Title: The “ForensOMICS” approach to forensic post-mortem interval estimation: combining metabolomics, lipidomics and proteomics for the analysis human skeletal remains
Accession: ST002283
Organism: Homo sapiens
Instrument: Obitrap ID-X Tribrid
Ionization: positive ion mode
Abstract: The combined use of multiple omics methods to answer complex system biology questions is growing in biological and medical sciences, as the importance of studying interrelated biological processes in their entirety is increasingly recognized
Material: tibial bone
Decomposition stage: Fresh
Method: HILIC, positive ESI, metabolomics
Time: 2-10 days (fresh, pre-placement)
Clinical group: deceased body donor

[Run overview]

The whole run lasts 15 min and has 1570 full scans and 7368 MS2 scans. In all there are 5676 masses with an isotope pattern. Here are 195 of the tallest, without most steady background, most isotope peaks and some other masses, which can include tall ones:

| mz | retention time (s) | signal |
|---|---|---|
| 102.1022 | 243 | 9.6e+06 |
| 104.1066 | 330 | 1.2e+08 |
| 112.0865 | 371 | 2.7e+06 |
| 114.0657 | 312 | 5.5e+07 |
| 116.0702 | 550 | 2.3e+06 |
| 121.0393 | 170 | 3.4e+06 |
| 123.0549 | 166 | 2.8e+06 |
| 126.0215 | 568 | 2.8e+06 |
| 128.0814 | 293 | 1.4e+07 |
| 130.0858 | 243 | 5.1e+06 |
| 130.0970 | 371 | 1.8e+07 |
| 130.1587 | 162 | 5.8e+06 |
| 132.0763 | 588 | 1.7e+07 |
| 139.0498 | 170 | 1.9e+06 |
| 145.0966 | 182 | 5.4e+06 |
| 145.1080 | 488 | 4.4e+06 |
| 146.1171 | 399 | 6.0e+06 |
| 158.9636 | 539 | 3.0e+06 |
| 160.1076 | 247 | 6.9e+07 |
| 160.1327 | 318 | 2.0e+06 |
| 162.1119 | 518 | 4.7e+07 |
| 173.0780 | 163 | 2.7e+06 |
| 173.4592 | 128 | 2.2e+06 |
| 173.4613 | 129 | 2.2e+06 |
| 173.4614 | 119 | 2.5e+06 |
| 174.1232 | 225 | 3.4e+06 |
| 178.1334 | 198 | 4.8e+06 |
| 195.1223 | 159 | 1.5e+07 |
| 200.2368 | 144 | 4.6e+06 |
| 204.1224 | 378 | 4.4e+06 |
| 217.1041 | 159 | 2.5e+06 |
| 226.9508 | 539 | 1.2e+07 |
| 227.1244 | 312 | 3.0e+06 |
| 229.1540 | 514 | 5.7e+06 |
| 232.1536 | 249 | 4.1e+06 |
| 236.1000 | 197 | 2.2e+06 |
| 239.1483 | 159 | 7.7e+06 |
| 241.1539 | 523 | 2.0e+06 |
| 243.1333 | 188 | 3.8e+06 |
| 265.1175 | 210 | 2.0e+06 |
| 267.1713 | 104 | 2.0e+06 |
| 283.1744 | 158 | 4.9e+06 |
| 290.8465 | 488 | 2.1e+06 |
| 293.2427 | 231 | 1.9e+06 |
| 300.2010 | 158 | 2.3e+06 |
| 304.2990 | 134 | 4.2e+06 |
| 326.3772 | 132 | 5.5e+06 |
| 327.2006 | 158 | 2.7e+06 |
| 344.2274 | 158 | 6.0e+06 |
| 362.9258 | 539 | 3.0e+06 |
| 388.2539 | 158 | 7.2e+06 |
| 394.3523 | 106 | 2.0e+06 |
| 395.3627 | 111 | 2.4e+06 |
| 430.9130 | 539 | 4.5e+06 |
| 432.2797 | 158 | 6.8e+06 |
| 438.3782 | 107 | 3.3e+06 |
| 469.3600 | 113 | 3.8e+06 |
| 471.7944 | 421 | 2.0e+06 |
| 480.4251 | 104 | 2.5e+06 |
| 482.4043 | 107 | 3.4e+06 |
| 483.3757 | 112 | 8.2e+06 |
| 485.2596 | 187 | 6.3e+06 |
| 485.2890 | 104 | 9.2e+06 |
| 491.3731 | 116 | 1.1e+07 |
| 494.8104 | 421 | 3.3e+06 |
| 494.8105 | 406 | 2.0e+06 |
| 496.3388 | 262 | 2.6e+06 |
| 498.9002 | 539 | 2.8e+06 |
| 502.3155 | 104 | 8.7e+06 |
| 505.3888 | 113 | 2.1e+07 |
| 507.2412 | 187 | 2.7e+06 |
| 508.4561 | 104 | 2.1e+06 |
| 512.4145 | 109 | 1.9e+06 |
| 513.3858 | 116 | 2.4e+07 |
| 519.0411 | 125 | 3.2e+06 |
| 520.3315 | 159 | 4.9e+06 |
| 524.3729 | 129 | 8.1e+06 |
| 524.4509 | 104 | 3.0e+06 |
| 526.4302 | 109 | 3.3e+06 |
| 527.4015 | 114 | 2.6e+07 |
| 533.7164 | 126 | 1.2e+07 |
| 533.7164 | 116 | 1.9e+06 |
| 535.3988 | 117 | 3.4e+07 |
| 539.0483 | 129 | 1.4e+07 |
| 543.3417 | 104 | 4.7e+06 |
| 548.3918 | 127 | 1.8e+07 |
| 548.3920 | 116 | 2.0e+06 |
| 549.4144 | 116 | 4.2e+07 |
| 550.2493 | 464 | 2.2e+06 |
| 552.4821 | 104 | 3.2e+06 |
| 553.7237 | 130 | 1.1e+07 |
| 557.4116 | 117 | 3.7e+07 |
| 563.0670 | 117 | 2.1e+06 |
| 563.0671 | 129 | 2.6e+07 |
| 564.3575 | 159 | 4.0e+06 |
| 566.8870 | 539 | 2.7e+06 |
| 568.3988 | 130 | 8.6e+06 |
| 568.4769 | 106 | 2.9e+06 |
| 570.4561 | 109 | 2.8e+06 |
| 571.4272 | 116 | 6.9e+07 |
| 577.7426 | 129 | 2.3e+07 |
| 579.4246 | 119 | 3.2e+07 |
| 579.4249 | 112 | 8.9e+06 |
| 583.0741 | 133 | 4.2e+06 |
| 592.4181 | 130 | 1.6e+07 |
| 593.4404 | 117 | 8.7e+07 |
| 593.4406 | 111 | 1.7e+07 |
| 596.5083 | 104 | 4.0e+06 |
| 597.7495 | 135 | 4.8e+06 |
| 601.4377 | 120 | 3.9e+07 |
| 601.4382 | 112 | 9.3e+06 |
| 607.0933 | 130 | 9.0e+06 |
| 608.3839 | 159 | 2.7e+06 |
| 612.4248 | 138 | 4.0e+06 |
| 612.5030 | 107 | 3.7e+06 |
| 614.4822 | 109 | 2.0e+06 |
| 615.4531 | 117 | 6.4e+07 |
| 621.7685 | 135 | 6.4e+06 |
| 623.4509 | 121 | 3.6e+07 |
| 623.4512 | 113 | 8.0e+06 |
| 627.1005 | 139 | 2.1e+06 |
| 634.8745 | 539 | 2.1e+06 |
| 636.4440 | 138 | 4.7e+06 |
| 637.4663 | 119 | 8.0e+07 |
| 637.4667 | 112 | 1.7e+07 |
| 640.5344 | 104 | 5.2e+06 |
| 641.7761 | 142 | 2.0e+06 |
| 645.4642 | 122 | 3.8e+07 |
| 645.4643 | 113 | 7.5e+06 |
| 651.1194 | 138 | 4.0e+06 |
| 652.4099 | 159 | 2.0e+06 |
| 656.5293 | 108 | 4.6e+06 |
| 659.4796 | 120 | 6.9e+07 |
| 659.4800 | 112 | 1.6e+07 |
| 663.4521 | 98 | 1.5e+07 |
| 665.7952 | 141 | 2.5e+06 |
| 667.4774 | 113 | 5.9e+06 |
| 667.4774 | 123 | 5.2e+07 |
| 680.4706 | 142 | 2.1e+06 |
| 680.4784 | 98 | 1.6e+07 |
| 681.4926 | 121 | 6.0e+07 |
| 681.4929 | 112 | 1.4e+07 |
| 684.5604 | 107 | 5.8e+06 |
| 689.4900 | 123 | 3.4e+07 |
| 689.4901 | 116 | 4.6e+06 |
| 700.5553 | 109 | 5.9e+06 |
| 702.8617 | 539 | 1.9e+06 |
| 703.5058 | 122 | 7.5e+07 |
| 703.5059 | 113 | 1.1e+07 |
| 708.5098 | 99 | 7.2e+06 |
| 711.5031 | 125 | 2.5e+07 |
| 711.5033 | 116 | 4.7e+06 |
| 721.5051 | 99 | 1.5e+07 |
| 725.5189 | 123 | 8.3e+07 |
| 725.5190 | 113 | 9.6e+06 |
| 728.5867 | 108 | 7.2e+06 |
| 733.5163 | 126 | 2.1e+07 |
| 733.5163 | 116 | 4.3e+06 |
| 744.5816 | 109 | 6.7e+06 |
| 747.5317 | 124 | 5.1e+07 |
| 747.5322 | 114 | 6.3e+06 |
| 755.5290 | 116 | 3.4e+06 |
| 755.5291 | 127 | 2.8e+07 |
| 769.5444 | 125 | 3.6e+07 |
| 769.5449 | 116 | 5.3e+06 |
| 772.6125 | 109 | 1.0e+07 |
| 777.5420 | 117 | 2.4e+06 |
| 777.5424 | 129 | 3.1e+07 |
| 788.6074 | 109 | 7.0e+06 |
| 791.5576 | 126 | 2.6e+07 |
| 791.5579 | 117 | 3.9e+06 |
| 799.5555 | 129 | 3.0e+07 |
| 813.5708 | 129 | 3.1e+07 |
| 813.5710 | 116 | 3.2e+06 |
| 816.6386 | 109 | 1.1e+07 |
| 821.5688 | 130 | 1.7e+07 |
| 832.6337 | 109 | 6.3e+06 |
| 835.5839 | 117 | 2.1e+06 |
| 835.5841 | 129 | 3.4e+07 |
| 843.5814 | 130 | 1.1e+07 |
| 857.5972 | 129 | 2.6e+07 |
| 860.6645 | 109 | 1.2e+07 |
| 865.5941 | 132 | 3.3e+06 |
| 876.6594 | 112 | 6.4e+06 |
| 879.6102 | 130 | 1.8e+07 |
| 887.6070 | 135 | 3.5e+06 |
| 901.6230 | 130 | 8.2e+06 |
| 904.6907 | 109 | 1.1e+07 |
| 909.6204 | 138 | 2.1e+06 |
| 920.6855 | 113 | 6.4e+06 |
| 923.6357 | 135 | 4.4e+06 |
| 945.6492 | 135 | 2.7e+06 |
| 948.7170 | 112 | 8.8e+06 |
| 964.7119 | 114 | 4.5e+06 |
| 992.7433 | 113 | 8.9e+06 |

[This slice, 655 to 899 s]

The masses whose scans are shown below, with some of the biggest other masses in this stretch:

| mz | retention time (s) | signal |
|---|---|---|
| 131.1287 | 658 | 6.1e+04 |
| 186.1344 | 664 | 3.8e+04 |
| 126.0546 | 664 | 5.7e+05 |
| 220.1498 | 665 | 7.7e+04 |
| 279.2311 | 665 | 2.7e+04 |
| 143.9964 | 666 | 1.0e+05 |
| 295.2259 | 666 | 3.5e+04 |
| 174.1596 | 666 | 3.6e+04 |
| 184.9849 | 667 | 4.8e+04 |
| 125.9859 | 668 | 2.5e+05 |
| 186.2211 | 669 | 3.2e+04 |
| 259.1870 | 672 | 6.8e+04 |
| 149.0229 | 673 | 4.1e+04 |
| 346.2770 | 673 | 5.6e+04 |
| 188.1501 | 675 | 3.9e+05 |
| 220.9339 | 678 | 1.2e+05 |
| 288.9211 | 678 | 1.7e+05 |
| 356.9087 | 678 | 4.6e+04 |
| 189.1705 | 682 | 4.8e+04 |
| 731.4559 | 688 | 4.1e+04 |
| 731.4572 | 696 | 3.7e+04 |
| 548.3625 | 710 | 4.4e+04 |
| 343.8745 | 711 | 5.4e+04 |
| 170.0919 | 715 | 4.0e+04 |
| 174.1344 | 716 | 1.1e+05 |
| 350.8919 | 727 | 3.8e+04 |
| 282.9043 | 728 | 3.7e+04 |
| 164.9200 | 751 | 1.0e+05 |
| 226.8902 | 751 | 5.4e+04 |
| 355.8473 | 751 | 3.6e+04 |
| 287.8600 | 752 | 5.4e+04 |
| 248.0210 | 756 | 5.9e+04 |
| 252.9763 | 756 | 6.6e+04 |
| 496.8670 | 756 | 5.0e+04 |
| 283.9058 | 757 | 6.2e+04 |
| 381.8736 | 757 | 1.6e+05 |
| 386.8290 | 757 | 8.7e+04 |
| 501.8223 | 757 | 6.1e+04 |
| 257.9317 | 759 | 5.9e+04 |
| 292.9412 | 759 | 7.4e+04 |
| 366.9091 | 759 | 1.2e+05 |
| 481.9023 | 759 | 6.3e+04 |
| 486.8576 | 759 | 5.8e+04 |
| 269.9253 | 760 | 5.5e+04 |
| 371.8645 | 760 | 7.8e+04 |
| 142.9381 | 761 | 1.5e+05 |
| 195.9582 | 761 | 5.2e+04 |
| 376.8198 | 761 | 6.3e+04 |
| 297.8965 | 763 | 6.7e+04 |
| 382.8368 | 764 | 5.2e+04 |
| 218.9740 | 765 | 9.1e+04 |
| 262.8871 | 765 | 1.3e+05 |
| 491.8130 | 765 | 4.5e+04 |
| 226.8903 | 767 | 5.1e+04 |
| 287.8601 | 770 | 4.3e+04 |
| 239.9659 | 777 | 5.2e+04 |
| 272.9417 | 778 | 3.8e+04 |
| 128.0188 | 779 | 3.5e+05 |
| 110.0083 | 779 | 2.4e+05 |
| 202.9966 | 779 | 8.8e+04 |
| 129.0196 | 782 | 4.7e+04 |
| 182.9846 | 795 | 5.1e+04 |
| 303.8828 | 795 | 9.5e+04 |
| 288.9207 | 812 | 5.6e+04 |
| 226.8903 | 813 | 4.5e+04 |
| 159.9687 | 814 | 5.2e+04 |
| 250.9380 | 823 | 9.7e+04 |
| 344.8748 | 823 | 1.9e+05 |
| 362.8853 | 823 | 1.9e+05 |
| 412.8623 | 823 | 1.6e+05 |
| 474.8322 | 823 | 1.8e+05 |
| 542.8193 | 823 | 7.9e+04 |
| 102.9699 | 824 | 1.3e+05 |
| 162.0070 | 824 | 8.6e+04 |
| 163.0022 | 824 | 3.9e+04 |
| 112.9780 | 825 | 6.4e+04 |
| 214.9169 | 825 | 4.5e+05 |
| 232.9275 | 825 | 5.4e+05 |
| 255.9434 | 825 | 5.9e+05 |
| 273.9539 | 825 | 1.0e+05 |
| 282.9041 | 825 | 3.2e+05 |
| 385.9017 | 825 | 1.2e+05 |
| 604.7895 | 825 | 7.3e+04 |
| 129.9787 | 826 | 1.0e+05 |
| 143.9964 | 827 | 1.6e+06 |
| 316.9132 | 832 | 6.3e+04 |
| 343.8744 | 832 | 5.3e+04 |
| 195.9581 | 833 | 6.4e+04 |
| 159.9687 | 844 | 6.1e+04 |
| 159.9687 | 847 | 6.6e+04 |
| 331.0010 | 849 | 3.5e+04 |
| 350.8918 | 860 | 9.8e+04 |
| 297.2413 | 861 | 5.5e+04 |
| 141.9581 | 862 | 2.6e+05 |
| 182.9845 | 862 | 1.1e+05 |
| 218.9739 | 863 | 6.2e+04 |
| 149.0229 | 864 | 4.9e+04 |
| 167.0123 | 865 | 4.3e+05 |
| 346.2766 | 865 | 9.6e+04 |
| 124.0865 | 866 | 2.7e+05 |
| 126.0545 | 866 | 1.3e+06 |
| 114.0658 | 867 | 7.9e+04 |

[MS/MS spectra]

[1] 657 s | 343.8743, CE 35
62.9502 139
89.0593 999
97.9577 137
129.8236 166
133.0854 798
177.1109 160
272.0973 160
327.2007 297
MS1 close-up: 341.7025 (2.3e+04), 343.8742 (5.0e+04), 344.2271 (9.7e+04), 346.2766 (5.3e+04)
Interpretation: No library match. No confident formula. The spectrum may be mixed.

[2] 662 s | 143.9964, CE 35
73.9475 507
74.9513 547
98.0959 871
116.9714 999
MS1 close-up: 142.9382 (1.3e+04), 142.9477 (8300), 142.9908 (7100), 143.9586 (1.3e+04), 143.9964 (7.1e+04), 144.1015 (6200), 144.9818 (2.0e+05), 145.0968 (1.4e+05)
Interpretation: Reads as inorganic or metal-containing ion. Confidence 0.65.

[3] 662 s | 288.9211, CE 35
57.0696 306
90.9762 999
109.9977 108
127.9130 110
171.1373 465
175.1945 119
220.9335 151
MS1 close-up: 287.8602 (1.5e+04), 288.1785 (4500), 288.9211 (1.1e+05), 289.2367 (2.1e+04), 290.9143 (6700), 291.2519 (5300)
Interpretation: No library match. No confident formula.

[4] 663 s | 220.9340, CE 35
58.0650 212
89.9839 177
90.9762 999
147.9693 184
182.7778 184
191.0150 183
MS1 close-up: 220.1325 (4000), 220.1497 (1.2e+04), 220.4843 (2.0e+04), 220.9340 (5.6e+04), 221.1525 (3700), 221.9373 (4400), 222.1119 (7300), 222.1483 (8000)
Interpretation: Reads as inorganic or metal-containing ion. Confidence 0.65.

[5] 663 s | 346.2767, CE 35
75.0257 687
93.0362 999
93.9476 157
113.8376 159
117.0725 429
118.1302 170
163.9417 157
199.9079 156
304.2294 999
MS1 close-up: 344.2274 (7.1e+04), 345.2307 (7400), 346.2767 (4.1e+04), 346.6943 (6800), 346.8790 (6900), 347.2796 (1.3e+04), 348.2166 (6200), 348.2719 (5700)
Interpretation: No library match. Candidate ion formulas, none certain: C19H40NO2S+ 0.17. Losses from the precursor: C3H6 to 304.2294.

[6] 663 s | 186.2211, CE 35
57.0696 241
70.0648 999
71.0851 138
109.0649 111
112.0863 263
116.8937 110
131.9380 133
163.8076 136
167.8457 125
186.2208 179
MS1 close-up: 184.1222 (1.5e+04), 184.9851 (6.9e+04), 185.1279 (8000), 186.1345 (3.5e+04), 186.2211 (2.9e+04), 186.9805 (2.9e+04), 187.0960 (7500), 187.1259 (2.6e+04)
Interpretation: Ion formula C12H28N+; adduct and structure open. A better scan would help confirm this. The spectrum may be mixed.

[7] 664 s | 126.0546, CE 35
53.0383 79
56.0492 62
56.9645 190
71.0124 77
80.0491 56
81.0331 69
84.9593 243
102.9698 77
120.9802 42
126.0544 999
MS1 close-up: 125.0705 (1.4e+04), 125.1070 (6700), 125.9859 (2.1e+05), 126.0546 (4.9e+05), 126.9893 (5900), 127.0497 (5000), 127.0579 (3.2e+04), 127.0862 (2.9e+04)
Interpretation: C6H8NO2+; most likely C6H7NO2 as [M+H]+. No structure assigned.

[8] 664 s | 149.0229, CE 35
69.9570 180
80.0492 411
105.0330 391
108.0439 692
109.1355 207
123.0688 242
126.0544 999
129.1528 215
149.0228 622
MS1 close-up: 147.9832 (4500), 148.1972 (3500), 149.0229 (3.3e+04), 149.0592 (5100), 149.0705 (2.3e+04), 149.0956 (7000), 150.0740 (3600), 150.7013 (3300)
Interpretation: Ion formula C8H5O3+; adduct and structure open. A better scan would help confirm this. Much of the strong signal is not assigned to this ion. The spectrum may be mixed.

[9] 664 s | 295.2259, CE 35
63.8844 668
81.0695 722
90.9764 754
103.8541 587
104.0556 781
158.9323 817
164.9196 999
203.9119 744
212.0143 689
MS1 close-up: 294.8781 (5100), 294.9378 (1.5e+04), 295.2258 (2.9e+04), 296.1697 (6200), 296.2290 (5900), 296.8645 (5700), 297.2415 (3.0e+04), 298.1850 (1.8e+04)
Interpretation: Ion formula C18H31O3+; adduct and structure open. A better scan would help confirm this. Much of the strong signal is not assigned to this ion.

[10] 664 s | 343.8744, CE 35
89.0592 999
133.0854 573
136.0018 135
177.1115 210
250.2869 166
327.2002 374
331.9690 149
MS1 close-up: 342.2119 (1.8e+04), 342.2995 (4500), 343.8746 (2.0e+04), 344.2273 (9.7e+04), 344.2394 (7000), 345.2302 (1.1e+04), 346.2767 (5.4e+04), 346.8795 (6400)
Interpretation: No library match. No confident formula. The spectrum may be mixed.

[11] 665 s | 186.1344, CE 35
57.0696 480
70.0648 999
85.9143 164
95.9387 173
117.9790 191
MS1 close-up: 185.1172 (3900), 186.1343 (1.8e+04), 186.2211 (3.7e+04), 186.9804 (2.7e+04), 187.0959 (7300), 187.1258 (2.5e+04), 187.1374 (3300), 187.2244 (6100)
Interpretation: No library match. No confident formula. The spectrum may be mixed.

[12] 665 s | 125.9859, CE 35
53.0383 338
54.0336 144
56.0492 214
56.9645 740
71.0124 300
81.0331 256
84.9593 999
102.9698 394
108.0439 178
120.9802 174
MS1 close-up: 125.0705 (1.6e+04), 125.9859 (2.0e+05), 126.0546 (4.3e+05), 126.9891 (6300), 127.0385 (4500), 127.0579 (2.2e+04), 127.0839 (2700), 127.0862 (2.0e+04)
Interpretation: Likely calcium adduct ion: CaC3H4NO2+. Confidence 0.65. The spectrum may be mixed.

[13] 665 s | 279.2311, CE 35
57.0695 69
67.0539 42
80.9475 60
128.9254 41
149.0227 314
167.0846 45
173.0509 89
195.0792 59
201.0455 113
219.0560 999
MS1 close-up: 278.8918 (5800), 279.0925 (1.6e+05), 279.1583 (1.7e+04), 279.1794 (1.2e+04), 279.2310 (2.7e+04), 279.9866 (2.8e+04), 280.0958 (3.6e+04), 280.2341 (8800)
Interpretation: Ion formula C18H31O2+; adduct and structure open. This ion alone may not settle the call. Much of the strong signal is not assigned to this ion. The spectrum may be mixed.

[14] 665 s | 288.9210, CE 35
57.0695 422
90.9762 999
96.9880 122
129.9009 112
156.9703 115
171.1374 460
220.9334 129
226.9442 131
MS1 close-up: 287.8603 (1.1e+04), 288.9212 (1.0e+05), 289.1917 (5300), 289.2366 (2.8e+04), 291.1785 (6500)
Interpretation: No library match. No confident formula.

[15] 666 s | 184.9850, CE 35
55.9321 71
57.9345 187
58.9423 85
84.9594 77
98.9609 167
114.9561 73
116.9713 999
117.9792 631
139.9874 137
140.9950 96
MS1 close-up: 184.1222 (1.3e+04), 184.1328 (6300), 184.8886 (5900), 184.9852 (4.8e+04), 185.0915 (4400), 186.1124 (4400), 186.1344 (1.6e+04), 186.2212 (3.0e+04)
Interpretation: Reads as inorganic or metal-containing ion. Confidence 0.80.

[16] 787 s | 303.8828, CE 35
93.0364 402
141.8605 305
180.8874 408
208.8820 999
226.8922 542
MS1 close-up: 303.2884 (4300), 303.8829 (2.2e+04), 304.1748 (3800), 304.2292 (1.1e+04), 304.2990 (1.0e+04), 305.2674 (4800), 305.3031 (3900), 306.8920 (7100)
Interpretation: Reads as inorganic or metal-containing ion. Confidence 0.80. The spectrum may be mixed.

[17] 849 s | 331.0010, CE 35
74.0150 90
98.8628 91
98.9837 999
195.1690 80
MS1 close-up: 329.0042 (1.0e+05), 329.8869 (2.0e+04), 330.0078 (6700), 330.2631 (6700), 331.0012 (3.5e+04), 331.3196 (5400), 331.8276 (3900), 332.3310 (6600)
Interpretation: Reads as inorganic or metal-containing ion. Confidence 0.65.

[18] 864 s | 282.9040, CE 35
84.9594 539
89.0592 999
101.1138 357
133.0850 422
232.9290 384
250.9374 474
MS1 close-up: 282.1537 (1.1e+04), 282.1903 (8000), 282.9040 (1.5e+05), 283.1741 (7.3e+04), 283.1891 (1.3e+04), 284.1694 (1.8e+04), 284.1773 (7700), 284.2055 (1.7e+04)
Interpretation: Reads as inorganic or metal-containing ion. A better scan would help confirm this. Confidence 0.78.

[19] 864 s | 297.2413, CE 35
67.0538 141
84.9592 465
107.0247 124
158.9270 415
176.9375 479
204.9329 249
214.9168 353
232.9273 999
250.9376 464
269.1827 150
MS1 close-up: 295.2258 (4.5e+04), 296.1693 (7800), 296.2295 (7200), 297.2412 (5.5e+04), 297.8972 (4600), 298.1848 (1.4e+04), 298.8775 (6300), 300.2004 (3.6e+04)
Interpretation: Reads as inorganic or metal-containing ion. Confidence 0.80.

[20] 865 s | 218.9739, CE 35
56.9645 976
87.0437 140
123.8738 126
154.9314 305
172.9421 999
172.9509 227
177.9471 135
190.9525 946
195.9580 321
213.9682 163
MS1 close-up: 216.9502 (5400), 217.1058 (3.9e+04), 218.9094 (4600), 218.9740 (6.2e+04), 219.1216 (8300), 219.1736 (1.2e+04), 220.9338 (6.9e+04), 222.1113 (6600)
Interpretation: Reads as inorganic or metal-containing ion. Confidence 0.80.

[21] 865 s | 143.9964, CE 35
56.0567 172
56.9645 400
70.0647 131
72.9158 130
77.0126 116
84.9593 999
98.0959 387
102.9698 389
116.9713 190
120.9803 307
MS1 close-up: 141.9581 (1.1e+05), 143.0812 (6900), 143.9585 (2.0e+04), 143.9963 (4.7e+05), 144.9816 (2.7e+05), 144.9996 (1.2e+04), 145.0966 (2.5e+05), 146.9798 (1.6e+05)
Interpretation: Reads as inorganic or metal-containing ion. Confidence 0.80.

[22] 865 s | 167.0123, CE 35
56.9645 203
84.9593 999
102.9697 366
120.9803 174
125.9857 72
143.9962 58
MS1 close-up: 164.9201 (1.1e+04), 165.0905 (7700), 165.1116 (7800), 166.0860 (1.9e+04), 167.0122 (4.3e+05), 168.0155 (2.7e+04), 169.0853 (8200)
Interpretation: Likely calcium adduct ion: CaC5H7N2O2+. Confidence 0.75.

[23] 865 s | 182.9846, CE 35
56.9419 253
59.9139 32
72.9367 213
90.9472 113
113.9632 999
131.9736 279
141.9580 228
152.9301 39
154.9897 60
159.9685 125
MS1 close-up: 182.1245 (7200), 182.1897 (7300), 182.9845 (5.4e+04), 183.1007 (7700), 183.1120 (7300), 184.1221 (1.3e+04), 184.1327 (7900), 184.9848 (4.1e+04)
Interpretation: Reads as inorganic or metal-containing ion. Confidence 0.80.

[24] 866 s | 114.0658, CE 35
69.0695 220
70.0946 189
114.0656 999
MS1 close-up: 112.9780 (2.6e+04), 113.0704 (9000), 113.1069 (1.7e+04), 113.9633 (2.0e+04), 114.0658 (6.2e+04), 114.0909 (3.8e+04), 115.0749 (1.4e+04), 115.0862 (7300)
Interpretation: Ion formula probably C4H8N3O+. A better scan would help confirm this. The spectrum may be mixed.

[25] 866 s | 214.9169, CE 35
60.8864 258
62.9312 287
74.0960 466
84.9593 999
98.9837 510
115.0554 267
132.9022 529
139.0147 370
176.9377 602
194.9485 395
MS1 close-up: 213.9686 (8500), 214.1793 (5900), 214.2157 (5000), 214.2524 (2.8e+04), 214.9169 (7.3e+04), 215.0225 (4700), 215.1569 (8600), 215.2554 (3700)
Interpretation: Ion formula probably C5HClNaO4S+. A better scan would help confirm this. Much of the strong signal is not assigned to this ion.

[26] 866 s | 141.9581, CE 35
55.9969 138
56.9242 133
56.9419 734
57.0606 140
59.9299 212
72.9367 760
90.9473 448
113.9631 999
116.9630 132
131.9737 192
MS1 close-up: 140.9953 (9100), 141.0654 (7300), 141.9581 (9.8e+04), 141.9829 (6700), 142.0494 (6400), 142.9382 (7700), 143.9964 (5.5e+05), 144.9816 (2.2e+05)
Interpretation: Reads as inorganic or metal-containing ion. Confidence 0.80.

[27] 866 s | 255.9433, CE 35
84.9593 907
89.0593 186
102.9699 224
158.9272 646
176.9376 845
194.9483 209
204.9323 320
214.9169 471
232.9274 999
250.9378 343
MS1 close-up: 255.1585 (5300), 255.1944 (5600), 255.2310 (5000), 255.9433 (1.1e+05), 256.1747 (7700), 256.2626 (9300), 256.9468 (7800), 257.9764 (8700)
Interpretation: Reads as inorganic or metal-containing ion. Confidence 0.80.

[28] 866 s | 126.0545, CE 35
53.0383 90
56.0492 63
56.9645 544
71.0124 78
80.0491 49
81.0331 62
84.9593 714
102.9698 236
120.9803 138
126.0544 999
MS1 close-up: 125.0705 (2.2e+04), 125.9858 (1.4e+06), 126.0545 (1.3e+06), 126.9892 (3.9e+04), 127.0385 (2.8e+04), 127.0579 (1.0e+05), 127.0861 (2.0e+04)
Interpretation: Ion formula C6H8NO2+; adduct and structure open. Much of the strong signal is not assigned to this ion. The spectrum may be mixed.

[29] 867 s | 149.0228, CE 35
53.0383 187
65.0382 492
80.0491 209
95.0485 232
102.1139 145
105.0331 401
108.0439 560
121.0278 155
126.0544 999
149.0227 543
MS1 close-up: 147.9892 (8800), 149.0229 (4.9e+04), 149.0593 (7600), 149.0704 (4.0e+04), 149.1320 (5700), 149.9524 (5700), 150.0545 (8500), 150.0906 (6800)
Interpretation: Ion formula C8H5O3+; adduct and structure open. Much of the strong signal is not assigned to this ion. The spectrum may be mixed.

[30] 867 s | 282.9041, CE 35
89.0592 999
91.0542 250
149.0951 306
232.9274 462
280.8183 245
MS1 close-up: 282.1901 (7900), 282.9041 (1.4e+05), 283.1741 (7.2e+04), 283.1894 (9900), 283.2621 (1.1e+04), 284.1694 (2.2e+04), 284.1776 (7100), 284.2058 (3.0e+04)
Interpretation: Reads as inorganic or metal-containing ion. A better scan would help confirm this. Confidence 0.78.

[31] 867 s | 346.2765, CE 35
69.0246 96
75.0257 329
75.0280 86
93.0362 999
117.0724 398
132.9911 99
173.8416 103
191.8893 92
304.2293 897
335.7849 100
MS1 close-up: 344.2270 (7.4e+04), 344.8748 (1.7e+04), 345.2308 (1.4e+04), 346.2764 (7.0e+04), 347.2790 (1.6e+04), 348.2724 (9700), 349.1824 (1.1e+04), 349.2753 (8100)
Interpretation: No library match. Candidate ion formulas, none certain: C19H40NO2S+ 0.30. Losses from the precursor: C3H6 to 304.2293.

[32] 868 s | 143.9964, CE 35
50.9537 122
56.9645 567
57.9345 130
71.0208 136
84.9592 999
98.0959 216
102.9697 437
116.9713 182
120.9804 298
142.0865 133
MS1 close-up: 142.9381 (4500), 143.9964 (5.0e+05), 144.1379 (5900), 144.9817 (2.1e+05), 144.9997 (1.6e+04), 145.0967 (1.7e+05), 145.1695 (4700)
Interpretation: Reads as inorganic or metal-containing ion. Confidence 0.80.

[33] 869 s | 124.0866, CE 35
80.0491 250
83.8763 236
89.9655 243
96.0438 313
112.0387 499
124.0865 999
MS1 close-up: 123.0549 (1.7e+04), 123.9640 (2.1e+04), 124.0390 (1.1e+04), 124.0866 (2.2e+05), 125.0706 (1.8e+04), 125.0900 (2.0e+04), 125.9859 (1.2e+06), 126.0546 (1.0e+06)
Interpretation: Ion formula C6H10N3+; adduct and structure open. A better scan would help confirm this.

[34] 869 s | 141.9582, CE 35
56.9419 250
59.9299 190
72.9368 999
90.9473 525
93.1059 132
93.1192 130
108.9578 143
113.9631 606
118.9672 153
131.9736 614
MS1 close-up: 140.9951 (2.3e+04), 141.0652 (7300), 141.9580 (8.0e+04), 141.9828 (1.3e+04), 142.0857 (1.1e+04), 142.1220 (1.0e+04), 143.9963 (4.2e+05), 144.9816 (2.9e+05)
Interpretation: Reads as inorganic or metal-containing ion. Confidence 0.80.

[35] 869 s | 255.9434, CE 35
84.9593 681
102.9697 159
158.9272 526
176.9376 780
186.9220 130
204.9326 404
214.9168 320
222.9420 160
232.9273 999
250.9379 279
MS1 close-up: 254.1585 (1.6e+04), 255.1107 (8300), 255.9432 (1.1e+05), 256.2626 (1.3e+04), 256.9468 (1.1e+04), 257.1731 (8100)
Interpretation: Reads as inorganic or metal-containing ion. Confidence 0.80.

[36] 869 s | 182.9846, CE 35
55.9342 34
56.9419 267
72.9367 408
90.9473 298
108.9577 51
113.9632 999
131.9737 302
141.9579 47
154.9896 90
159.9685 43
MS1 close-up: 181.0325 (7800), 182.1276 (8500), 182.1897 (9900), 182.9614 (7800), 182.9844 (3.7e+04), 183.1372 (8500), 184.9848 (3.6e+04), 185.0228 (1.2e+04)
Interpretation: Reads as inorganic or metal-containing ion. Confidence 0.80.

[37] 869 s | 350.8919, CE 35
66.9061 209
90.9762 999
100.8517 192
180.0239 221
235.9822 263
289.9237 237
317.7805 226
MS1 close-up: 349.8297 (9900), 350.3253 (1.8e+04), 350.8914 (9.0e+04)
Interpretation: Reads as inorganic or metal-containing ion. Confidence 0.65.

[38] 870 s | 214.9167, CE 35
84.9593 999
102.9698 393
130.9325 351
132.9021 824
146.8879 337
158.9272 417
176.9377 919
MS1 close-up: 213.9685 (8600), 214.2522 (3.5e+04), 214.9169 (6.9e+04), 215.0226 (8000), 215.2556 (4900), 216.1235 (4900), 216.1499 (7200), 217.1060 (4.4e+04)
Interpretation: Reads as inorganic or metal-containing ion. Confidence 0.80.

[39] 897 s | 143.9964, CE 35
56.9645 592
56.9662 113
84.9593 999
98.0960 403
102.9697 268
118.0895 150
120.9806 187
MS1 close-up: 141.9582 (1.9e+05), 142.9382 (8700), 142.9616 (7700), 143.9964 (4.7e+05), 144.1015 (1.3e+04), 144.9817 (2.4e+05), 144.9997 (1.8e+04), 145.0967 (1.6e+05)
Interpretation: Reads as inorganic or metal-containing ion. Confidence 0.80.

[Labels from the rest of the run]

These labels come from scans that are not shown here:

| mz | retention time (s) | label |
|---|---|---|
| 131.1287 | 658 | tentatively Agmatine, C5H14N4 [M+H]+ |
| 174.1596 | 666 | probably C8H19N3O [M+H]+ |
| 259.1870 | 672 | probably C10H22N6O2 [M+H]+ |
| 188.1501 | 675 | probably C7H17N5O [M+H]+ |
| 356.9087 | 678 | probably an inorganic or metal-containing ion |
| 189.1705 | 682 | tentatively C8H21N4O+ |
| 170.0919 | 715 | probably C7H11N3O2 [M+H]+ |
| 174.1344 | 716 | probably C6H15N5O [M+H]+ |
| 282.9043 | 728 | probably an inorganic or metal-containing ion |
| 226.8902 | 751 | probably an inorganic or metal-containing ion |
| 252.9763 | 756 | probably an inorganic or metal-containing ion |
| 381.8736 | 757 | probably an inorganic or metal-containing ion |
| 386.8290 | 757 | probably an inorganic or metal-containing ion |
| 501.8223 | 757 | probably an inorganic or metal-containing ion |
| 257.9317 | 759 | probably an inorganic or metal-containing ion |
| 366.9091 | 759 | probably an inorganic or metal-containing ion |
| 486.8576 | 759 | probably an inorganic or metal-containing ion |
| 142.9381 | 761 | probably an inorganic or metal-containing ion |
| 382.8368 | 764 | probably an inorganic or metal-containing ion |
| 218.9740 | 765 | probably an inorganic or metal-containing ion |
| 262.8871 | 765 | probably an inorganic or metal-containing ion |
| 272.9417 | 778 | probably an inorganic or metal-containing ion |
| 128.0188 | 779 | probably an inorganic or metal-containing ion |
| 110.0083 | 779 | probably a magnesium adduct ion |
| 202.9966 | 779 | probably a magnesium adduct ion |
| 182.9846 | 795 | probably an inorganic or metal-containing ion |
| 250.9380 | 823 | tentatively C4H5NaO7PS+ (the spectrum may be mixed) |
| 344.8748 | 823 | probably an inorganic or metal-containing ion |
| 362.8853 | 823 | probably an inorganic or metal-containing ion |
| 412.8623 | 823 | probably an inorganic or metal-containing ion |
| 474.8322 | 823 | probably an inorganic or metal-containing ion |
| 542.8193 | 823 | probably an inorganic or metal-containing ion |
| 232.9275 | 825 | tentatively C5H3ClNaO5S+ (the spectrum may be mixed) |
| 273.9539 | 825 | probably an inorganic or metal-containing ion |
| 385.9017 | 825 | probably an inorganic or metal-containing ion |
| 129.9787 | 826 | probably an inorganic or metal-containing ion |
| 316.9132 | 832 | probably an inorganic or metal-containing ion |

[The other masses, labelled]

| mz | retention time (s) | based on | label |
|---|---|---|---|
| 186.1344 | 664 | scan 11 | no label |
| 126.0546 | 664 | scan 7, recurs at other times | probably C6H7NO2 [M+H]+ (perhaps background, or a peak's tail) |
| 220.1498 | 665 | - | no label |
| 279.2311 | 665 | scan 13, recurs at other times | probably C18H31O2+ (the spectrum may be mixed) (perhaps background, or a peak's tail) |
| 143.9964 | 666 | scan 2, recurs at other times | probably an inorganic or metal-containing ion (perhaps background, or a peak's tail) |
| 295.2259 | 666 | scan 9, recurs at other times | probably C18H31O3+ (the spectrum may be mixed) (perhaps background, or a peak's tail) |
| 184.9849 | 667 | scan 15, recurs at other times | probably an inorganic or metal-containing ion (perhaps background, or a peak's tail) |
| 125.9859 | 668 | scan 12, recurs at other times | probably a calcium adduct ion (perhaps background, or a peak's tail) |
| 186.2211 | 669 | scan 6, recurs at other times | probably C12H28N+ (the spectrum may be mixed) (perhaps background, or a peak's tail) |
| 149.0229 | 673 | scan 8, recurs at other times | probably C8H5O3+ (the spectrum may be mixed) (perhaps background, or a peak's tail) |
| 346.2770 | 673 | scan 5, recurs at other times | no label (perhaps background, or a peak's tail) |
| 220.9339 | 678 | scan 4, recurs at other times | probably an inorganic or metal-containing ion (perhaps background, or a peak's tail) |
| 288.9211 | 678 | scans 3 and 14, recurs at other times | no label (perhaps background, or a peak's tail) |
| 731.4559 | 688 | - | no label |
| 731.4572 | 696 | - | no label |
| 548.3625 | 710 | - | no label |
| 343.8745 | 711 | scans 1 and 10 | no label |
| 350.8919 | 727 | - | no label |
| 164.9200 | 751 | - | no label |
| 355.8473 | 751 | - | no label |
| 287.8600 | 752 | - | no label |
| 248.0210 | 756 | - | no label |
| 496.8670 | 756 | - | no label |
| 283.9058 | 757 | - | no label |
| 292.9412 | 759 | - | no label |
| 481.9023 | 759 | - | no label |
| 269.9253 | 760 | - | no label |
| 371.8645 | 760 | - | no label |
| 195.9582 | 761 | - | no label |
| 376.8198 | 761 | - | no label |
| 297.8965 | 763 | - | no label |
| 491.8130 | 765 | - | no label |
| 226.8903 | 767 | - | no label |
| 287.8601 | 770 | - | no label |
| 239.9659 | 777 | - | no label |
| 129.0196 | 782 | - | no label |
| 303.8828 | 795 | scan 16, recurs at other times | probably an inorganic or metal-containing ion (perhaps background, or a peak's tail) |
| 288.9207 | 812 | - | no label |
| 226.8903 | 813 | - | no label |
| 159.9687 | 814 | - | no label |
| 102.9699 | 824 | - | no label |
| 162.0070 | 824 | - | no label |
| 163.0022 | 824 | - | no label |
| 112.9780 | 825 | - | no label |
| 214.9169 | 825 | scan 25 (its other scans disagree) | tentatively C5HClNaO4S+ (the spectrum may be mixed) |
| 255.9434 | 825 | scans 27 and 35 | probably an inorganic or metal-containing ion |
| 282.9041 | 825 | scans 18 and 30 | probably an inorganic or metal-containing ion |
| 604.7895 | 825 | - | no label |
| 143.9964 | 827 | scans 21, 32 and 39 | probably an inorganic or metal-containing ion |
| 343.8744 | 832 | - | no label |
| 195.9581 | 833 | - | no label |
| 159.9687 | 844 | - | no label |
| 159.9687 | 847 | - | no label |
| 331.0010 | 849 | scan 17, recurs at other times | probably an inorganic or metal-containing ion (perhaps background, or a peak's tail) |
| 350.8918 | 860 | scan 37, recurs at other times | probably an inorganic or metal-containing ion (perhaps background, or a peak's tail) |
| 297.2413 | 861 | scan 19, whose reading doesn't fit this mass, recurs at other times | no label (perhaps background, or a peak's tail) |
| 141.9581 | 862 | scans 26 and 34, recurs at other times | probably an inorganic or metal-containing ion (perhaps background, or a peak's tail) |
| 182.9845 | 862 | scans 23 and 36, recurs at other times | probably an inorganic or metal-containing ion (perhaps background, or a peak's tail) |
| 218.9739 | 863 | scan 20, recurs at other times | probably an inorganic or metal-containing ion (perhaps background, or a peak's tail) |
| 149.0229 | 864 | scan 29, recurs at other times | probably C8H5O3+ (the spectrum may be mixed) (perhaps background, or a peak's tail) |
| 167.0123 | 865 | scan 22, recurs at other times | probably a calcium adduct ion (perhaps background, or a peak's tail) |
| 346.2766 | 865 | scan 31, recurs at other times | no label (perhaps background, or a peak's tail) |
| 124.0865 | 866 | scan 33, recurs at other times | probably C6H10N3+ (perhaps background, or a peak's tail) |
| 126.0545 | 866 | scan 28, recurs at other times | probably C6H8NO2+ (the spectrum may be mixed) (perhaps background, or a peak's tail) |
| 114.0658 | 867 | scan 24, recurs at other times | tentatively C4H8N3O+ (the spectrum may be mixed) (perhaps background, or a peak's tail) |